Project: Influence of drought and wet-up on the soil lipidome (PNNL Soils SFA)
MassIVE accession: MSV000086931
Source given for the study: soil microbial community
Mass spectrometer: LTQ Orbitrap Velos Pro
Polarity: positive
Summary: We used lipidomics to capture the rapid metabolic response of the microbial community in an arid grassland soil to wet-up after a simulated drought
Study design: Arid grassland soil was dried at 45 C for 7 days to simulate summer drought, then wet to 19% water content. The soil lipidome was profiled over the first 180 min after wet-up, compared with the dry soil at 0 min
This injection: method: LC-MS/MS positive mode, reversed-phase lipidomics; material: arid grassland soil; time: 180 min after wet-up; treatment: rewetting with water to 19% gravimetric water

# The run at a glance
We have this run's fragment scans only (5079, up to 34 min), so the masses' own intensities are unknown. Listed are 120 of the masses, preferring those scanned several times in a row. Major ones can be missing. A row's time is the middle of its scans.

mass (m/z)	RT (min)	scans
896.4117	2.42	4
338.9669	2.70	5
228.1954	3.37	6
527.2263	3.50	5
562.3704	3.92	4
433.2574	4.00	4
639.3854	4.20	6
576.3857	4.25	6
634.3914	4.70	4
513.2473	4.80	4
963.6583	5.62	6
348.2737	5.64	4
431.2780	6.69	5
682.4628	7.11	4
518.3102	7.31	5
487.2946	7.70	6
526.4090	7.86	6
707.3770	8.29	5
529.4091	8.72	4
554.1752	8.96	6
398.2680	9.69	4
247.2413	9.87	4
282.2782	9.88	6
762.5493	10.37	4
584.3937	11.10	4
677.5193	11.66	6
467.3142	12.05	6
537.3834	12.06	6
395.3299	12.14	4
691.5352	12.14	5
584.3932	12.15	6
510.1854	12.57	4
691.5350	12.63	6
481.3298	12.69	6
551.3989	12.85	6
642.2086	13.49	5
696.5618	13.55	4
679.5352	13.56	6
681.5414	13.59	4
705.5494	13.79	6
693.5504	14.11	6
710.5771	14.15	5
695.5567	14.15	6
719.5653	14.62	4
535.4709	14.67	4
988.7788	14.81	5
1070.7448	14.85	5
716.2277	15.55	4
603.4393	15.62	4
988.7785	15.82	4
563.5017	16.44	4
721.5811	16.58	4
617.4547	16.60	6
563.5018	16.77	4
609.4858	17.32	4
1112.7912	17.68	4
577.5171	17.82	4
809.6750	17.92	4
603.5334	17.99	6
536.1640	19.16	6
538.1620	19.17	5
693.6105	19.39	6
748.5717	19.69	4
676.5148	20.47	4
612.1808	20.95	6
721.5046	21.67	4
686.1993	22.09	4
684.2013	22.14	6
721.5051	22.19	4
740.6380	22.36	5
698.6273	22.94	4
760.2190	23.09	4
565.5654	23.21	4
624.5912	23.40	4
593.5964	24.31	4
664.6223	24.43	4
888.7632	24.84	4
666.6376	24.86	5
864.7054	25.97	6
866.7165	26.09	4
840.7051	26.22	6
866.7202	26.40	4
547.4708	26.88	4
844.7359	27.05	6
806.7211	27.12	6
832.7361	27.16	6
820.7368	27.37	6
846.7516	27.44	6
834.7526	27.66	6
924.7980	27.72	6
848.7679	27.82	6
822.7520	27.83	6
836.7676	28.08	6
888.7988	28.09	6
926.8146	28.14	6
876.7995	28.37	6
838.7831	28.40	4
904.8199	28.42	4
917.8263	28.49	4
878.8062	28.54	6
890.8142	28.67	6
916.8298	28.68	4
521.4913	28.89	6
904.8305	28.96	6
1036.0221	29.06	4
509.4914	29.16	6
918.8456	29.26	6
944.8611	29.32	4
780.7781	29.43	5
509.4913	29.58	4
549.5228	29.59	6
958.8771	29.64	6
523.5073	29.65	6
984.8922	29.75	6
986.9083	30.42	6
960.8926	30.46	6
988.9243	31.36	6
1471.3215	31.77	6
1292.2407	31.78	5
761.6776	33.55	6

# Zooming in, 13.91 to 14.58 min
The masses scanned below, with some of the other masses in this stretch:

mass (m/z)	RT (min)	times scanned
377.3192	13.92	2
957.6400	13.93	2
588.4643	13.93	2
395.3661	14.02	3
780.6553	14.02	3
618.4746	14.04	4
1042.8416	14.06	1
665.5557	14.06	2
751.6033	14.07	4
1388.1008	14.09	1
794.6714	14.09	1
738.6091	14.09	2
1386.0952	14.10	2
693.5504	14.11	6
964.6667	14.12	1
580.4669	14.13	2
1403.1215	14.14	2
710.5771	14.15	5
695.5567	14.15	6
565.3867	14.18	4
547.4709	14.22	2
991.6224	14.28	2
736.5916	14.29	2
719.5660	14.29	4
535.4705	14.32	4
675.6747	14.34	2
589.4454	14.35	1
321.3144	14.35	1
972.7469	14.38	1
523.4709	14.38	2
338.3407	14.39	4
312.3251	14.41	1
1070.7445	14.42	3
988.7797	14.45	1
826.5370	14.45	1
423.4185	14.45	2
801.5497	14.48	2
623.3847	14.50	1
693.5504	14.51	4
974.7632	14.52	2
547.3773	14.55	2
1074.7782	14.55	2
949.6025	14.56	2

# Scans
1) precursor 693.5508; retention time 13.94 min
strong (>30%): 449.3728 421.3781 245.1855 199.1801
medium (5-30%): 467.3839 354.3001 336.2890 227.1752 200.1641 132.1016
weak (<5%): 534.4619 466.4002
Fragments with one fitting formula: 132.1016 C6H14NO2+. Candidate ion formulas, none certain: C37H78N2O7P+, score 0.35. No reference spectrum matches.

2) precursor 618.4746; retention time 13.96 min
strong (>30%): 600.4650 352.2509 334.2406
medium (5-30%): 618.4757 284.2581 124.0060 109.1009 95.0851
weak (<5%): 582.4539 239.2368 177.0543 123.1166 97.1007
[M+H]+ of C34H67NO6S; a weak lead is CCCCCCCCCCCC=CCCCCCCC(O)C(=O)NC(CS(=O)(=O)O)C(O)CCCCCCCCCC or something close to it. Class: Fatty Acyls.
Peak assignments:
- m/z 95.0851 C7H11+
- m/z 109.1009 C8H13+
- m/z 123.1166 C9H15+
- m/z 124.0060 C2H6NO3S+
- m/z 177.0543 C10H9O3+
- m/z 284.2581 C17H34NO2+
- m/z 334.2406 C17H36NO3S+
- m/z 352.2509 C17H38NO4S+
- m/z 582.4539 C34H64NO4S+ (loss of 2 H2O)
- m/z 600.4650 C34H66NO5S+ (loss of H2O)
- m/z 618.4757 C34H68NO6S+ (precursor)

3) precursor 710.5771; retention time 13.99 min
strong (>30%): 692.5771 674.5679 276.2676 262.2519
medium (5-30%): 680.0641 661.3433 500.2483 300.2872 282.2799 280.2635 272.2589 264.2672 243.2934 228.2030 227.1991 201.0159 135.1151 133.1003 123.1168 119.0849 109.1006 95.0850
Fragments with one fitting formula: 133.1003 C10H13+, 123.1168 C9H15+, 119.0849 C9H11+, 109.1006 C8H13+, 95.0850 C7H11+. No formula scored well. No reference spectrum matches.

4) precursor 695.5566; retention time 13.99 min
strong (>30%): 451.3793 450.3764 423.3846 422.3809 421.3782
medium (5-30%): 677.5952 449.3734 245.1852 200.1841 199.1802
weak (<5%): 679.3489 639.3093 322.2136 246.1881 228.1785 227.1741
Likely inorganic or metal-containing ion. This scan alone may not settle the call.

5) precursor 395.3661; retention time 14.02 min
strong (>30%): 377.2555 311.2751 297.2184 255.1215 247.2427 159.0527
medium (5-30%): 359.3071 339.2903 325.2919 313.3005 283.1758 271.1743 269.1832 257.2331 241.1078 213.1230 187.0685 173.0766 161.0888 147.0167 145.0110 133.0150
Tentative composition C29H47+. This scan alone may not settle the call. Much of the strong signal is not assigned to this ion.

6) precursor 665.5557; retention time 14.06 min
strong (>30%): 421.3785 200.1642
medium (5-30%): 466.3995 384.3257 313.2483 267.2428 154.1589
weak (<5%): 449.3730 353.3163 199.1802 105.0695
Fragments with one fitting formula: 154.1589 C10H20N+. Candidate ion formulas, none certain: C38H73N4O5+, score 0.23. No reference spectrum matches.

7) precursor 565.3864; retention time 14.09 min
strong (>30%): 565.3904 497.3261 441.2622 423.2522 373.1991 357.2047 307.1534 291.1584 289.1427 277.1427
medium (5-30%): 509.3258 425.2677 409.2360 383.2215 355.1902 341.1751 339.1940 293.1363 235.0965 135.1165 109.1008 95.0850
Ion C36H53O5+, likely [M+H]+ of C36H52O5; structure open. Class: Prenol lipids.
Peak assignments:
- m/z 95.0850 C7H11+
- m/z 109.1008 C8H13+
- m/z 135.1165 C10H15+
- m/z 235.0965 C13H15O4+
- m/z 277.1427 C16H21O4+
- m/z 289.1427 C17H21O4+
- m/z 291.1584 C17H23O4+
- m/z 307.1534 C17H23O5+
- m/z 339.1940 C22H27O3+
- m/z 341.1751 C21H25O4+
- m/z 355.1902 C22H27O4+
- m/z 357.2047 C22H29O4+
- m/z 373.1991 C22H29O5+
- m/z 383.2215 C24H31O4+
- m/z 409.2360 C26H33O4+
- m/z 423.2522 C27H35O4+
- m/z 425.2677 C27H37O4+
- m/z 441.2622 C27H37O5+
- m/z 497.3261 C31H45O5+ (loss of C5H8)
- m/z 509.3258 C32H45O5+ (loss of C4H8)
- m/z 565.3904 C36H53O5+ (precursor)

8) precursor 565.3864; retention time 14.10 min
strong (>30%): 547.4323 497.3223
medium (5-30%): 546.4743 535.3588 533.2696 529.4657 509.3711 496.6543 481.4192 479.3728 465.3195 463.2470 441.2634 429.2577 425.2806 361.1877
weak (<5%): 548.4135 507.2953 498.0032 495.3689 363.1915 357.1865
Composition C36H53O5+; not identified further. This scan alone may not settle the call.

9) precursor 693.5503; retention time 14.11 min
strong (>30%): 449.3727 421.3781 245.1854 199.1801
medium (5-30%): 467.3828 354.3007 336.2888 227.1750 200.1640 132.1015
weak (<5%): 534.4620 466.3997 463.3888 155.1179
Fragments with one fitting formula: 132.1015 C6H14NO2+. Candidate ion formulas, none certain: C39H73N4O6+, score 0.10. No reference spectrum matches.

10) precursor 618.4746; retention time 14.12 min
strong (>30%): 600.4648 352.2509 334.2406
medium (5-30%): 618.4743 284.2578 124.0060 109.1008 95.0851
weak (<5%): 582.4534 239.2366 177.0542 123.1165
[M+H]+ of C34H67NO6S; a weak lead is CCCCCCCCCCCC=CCCCCCCC(O)C(=O)NC(CS(=O)(=O)O)C(O)CCCCCCCCCC or something close to it. Class: Fatty Acyls.
Peak assignments:
- m/z 95.0851 C7H11+
- m/z 109.1008 C8H13+
- m/z 123.1165 C9H15+
- m/z 124.0060 C2H6NO3S+
- m/z 177.0542 C10H9O3+
- m/z 284.2578 C17H34NO2+
- m/z 334.2406 C17H36NO3S+
- m/z 352.2509 C17H38NO4S+
- m/z 582.4534 C34H64NO4S+ (loss of 2 H2O)
- m/z 600.4648 C34H66NO5S+ (loss of H2O)
- m/z 618.4743 C34H68NO6S+ (precursor)

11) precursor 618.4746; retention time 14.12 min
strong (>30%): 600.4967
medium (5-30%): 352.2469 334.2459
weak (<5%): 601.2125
Composition C34H68NO6S+; not identified further. This scan alone may not settle the call. Much of the strong signal is not assigned to this ion.

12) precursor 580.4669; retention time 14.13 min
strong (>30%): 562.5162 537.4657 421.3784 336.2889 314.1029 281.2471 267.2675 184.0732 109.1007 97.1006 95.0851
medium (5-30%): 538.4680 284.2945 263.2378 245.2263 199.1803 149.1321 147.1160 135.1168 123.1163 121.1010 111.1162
Fragments with one fitting formula: 149.1321 C11H17+, 147.1160 C11H15+, 135.1168 C10H15+, 123.1163 C9H15+, 121.1010 C9H13+, 111.1162 C8H15+, 109.1007 C8H13+, 97.1006 C7H13+, 95.0851 C7H11+. No formula scored well. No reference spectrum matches.

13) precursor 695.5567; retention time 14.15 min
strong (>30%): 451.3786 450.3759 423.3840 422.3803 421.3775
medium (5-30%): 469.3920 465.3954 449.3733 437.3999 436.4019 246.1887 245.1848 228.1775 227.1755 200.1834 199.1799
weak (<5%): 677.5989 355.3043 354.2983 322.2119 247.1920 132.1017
Likely inorganic or metal-containing ion. This scan alone may not settle the call.

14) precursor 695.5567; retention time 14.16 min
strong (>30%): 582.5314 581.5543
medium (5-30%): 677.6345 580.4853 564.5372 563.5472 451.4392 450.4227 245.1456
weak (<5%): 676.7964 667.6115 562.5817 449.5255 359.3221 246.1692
Likely inorganic or metal-containing ion. This scan alone may not settle the call.

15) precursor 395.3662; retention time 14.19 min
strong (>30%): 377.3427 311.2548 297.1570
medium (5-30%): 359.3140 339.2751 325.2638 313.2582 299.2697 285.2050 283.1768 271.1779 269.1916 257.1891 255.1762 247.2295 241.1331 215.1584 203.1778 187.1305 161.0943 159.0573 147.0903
Tentative composition C29H47+. This scan alone may not settle the call. Much of the strong signal is not assigned to this ion.

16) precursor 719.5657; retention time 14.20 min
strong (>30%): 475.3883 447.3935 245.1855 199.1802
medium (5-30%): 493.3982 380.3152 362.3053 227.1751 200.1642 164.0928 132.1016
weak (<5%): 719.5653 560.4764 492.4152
Fragments with one fitting formula: 164.0928 C7H10N5+, 132.1016 C6H14NO2+. Candidate ion formulas, none certain: C41H75N4O6+, score 0.19. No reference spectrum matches.

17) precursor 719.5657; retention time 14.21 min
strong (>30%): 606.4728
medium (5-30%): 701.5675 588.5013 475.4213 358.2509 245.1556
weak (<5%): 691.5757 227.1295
Candidate ion formulas, none certain: C39H80N2O7P+, score 0.10. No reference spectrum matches.

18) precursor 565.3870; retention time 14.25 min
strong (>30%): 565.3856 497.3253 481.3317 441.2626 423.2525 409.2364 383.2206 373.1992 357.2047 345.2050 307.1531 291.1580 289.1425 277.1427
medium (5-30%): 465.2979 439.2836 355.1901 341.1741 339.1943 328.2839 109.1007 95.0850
Ion C36H53O5+, likely [M+H]+ of C36H52O5; structure open. Class: Prenol lipids.
Peak assignments:
- m/z 95.0850 C7H11+
- m/z 109.1007 C8H13+
- m/z 277.1427 C16H21O4+
- m/z 289.1425 C17H21O4+
- m/z 291.1580 C17H23O4+
- m/z 307.1531 C17H23O5+
- m/z 339.1943 C22H27O3+
- m/z 341.1741 C21H25O4+
- m/z 345.2050 C21H29O4+
- m/z 355.1901 C22H27O4+
- m/z 357.2047 C22H29O4+
- m/z 373.1992 C22H29O5+
- m/z 383.2206 C24H31O4+
- m/z 409.2364 C26H33O4+
- m/z 423.2525 C27H35O4+
- m/z 439.2836 C28H39O4+
- m/z 441.2626 C27H37O5+
- m/z 465.2979 C30H41O4+
- m/z 481.3317 C31H45O4+ (loss of C5H8O)
- m/z 497.3253 C31H45O5+ (loss of C5H8)
- m/z 565.3856 C36H53O5+ (precursor)

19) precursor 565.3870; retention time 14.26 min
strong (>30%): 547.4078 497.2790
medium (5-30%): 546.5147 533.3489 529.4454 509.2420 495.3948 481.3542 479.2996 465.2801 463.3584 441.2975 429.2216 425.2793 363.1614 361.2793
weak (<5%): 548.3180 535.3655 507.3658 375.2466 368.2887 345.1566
Composition C36H53O5+; not identified further. This scan alone may not settle the call. Much of the strong signal is not assigned to this ion.

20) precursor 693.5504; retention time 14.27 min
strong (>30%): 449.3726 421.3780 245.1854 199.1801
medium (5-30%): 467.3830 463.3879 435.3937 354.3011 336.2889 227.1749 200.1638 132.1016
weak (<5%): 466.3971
Fragments with one fitting formula: 132.1016 C6H14NO2+. Candidate ion formulas, none certain: C39H73N4O6+, score 0.10. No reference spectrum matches.

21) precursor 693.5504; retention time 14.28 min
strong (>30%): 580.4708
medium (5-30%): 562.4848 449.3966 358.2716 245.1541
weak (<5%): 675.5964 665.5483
Candidate ion formulas, none certain: C37H78N2O7P+, score 0.18. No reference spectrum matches.

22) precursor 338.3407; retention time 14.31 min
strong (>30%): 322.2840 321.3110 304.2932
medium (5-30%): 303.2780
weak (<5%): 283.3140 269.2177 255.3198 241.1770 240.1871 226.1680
Tentative composition C22H44NO+. This scan alone may not settle the call. Much of the strong signal is not assigned to this ion.

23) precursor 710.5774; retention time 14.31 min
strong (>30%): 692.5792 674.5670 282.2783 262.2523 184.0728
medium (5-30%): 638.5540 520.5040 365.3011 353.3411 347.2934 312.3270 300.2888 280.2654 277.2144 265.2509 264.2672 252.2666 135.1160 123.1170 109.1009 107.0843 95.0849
Fragments with one fitting formula: 135.1160 C10H15+, 123.1170 C9H15+, 109.1009 C8H13+, 95.0849 C7H11+. No formula scored well. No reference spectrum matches.

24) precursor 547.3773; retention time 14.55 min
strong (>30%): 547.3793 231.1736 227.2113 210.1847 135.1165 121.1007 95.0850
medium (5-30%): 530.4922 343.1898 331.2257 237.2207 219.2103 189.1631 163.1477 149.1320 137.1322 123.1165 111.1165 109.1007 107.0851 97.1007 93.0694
Tentative composition C36H51O4+. Another ion of the same compound would help confirm this.
Peak assignments:
- m/z 93.0694 C7H9+
- m/z 95.0850 C7H11+
- m/z 97.1007 C7H13+
- m/z 107.0851 C8H11+
- m/z 109.1007 C8H13+
- m/z 111.1165 C8H15+
- m/z 121.1007 C9H13+
- m/z 123.1165 C9H15+
- m/z 135.1165 C10H15+
- m/z 137.1322 C10H17+
- m/z 149.1320 C11H17+
- m/z 163.1477 C12H19+
- m/z 189.1631 C14H21+
- m/z 219.2103 C16H27+
- m/z 231.1736 C16H23O+
- m/z 237.2207 C16H29O+
- m/z 331.2257 C21H31O3+
- m/z 343.1898 C21H27O4+
- m/z 547.3793 C36H51O4+ (precursor)

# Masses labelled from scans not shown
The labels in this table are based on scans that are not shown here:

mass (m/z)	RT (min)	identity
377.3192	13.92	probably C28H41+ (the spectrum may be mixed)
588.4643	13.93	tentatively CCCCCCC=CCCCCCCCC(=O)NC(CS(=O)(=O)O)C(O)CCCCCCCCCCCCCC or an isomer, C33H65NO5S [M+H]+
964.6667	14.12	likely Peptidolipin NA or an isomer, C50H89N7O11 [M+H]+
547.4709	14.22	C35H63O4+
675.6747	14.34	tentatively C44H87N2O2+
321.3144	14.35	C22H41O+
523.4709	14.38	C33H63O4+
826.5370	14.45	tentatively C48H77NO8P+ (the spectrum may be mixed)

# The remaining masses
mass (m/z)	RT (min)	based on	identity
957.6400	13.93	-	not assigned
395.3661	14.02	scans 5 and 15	tentatively C29H47+ (the spectrum may be mixed)
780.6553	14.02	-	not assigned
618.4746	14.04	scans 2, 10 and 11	tentatively CCCCCCCCCCCC=CCCCCCCC(O)C(=O)NC(CS(=O)(=O)O)C(O)CCCCCCCCCC or an isomer, C34H67NO6S [M+H]+
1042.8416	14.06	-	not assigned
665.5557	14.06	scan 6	not assigned
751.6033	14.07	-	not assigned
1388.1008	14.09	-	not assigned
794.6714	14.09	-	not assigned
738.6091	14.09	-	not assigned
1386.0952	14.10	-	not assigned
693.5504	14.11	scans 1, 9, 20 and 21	not assigned
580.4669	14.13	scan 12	not assigned
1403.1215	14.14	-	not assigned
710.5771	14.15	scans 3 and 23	not assigned
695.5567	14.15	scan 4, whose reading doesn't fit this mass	not assigned
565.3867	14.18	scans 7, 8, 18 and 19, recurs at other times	probably C36H52O5 [M+H]+ (perhaps background, or a peak's tail)
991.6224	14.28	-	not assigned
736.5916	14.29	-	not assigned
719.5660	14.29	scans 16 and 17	not assigned
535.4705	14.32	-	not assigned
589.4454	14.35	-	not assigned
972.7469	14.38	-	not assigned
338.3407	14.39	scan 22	tentatively C22H44NO+ (the spectrum may be mixed)
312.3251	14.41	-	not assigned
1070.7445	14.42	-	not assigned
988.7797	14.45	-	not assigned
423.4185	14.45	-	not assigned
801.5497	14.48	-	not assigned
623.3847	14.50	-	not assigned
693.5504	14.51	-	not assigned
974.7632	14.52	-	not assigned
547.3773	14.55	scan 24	tentatively C36H51O4+
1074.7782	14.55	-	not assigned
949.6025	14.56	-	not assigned